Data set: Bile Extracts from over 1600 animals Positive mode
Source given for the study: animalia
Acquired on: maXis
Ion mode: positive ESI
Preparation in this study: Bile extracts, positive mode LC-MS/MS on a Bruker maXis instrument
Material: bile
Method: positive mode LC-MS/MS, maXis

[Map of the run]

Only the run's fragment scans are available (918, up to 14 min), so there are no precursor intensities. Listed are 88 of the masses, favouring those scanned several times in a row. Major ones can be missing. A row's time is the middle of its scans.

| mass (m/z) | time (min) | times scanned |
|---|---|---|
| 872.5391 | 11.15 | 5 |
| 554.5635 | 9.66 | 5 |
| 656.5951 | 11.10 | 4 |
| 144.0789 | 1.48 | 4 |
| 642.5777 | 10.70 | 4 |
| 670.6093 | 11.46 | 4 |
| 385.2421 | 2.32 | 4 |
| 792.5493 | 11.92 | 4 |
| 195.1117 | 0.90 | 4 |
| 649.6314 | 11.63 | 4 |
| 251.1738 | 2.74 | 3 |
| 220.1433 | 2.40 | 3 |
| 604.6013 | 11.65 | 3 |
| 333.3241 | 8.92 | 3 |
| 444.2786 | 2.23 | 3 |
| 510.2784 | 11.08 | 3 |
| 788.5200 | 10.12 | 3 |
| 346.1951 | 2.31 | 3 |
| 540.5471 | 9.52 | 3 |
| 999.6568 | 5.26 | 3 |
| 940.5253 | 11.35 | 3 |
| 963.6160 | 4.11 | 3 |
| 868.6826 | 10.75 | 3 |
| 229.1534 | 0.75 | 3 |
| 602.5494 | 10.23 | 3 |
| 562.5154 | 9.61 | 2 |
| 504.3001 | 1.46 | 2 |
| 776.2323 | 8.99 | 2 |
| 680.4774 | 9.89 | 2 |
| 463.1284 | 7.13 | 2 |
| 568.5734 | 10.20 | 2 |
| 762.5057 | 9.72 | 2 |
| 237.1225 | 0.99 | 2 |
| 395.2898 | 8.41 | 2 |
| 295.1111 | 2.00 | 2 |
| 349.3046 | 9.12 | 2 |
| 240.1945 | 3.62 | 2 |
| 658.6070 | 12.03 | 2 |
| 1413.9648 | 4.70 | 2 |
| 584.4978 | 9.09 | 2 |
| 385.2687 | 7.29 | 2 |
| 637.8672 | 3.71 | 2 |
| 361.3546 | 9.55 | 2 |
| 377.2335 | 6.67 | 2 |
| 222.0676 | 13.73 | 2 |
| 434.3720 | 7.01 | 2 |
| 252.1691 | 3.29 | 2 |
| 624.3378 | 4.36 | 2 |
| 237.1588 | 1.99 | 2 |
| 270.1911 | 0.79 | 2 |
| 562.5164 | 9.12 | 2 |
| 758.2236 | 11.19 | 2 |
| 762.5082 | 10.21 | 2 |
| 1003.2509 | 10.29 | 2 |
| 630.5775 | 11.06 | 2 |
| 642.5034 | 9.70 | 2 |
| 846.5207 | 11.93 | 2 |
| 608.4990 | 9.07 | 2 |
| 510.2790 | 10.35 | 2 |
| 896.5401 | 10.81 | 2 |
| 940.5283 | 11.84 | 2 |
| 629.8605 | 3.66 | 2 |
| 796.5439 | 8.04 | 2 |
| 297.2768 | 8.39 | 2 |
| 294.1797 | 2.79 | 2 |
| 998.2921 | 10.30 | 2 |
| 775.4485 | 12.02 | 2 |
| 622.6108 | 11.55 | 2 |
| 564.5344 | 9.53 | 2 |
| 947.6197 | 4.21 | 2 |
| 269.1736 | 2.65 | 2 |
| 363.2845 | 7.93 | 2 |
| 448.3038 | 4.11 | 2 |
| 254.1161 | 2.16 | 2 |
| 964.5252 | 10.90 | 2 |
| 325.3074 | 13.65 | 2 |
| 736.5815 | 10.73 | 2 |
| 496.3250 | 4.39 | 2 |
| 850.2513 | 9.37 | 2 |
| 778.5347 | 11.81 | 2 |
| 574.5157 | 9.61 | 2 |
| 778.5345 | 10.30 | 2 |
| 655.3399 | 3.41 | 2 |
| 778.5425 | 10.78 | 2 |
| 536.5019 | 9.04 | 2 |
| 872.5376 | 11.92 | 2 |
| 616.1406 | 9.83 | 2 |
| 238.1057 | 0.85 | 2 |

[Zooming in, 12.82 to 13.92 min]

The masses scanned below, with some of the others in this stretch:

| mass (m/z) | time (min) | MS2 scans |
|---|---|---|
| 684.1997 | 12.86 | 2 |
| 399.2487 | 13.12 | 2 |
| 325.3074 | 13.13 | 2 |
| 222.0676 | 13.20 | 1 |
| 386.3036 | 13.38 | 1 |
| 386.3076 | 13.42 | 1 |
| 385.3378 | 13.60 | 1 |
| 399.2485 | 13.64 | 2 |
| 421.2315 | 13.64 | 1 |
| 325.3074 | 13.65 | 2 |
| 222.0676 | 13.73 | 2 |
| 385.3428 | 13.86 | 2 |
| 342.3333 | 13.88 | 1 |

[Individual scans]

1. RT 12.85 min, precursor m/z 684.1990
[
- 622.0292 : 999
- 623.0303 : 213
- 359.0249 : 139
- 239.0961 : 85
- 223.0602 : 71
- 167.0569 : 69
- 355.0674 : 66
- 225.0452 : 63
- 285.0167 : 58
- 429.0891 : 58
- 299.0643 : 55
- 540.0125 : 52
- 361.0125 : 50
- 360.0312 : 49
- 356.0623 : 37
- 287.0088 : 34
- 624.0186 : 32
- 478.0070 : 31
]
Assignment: Reads as siloxane background ion. A better scan would help confirm this.

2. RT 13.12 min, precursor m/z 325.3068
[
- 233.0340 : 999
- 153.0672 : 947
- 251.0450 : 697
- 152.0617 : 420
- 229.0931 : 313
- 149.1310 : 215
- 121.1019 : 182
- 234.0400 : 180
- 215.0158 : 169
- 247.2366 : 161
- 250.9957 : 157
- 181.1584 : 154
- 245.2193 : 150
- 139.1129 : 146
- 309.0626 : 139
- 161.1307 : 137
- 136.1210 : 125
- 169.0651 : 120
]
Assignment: Unassigned.

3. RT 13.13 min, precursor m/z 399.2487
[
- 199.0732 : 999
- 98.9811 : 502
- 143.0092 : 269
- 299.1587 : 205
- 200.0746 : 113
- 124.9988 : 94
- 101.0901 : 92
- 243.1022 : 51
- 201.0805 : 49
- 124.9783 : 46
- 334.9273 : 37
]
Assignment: Composition C18H40O7P+; not identified further. A better scan would help confirm this.

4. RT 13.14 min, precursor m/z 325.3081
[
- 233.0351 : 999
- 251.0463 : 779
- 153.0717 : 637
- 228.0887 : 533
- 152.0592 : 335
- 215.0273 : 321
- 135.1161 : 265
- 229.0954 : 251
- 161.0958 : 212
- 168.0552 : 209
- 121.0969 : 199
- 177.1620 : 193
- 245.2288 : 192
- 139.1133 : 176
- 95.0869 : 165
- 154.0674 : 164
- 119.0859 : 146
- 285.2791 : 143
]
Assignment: Unknown.

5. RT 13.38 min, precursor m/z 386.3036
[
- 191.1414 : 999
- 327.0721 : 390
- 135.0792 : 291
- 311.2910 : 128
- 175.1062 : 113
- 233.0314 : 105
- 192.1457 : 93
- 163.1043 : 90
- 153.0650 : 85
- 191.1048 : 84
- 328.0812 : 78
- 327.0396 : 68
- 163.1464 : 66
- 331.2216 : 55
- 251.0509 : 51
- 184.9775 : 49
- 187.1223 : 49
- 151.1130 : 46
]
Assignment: Composition C25H40NO2+; not identified further.
Peaks:
- 191.1414 C13H19O+
- 191.1048 C12H15O2+
- 163.1464 C12H19+
- 135.0792 C9H11O+

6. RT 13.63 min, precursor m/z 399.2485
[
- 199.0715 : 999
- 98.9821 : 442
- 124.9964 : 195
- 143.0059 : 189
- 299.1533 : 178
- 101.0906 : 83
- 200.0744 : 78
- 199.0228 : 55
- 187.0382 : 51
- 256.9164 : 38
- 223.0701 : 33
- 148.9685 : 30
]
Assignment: Composition C18H40O7P+; not identified further. A better scan would help confirm this.

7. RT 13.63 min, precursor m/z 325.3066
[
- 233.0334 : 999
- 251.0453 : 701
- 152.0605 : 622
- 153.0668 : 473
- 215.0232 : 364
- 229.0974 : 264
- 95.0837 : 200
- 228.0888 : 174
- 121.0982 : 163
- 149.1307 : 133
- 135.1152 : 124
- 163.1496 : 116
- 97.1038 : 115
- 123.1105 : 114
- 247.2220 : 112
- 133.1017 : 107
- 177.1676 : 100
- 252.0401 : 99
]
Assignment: No annotation.

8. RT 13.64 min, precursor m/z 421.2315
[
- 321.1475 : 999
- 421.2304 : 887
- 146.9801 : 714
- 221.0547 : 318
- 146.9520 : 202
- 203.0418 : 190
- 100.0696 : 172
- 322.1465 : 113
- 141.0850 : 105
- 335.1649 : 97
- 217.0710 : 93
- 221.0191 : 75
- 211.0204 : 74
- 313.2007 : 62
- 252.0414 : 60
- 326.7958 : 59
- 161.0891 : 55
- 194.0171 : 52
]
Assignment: Composition C18H39NaO7P+; not identified further.

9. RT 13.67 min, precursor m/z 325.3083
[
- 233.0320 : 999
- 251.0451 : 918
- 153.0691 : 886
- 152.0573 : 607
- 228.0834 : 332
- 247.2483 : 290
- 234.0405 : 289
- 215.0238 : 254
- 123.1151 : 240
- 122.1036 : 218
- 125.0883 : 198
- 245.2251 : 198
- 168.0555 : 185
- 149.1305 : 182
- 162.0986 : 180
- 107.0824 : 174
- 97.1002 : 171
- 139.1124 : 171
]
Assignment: Low-mass fragments fit 123.1151 C9H15+, 97.1002 C7H13+.

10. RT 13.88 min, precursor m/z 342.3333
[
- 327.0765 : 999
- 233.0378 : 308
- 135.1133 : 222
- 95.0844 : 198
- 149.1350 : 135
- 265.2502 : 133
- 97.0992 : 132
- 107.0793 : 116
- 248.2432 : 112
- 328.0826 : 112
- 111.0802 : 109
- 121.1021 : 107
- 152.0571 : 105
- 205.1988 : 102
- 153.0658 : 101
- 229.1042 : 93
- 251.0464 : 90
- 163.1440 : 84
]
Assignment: Low-mass fragments fit 111.0802 C7H11O+, 95.0844 C7H11+.

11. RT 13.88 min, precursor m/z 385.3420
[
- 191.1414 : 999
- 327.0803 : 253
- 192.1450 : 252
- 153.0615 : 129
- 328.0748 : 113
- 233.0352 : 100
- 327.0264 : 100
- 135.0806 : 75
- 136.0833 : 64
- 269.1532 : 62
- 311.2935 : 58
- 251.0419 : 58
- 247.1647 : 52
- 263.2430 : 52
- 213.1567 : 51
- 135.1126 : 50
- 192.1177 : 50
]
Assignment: Candidate ion formulas, none certain: C22H45N2O3+, score 0.22.

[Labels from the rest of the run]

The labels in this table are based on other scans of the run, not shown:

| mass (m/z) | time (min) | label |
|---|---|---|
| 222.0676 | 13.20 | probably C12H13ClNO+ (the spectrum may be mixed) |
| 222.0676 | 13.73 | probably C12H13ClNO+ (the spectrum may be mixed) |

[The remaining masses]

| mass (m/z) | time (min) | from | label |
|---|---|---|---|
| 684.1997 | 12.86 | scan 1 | probably a siloxane background ion |
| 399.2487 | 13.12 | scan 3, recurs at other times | probably C18H40O7P+ (perhaps background, or a peak's tail) |
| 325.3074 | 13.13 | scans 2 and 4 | unassigned |
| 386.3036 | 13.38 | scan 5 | C25H40NO2+ |
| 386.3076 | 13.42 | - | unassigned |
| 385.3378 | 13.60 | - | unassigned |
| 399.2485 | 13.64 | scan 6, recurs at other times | probably C18H40O7P+ (perhaps background, or a peak's tail) |
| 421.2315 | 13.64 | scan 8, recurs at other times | probably C18H39NaO7P+ (perhaps background, or a peak's tail) |
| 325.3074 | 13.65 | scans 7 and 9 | unassigned |
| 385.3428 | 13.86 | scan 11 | unassigned |
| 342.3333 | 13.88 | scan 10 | unassigned |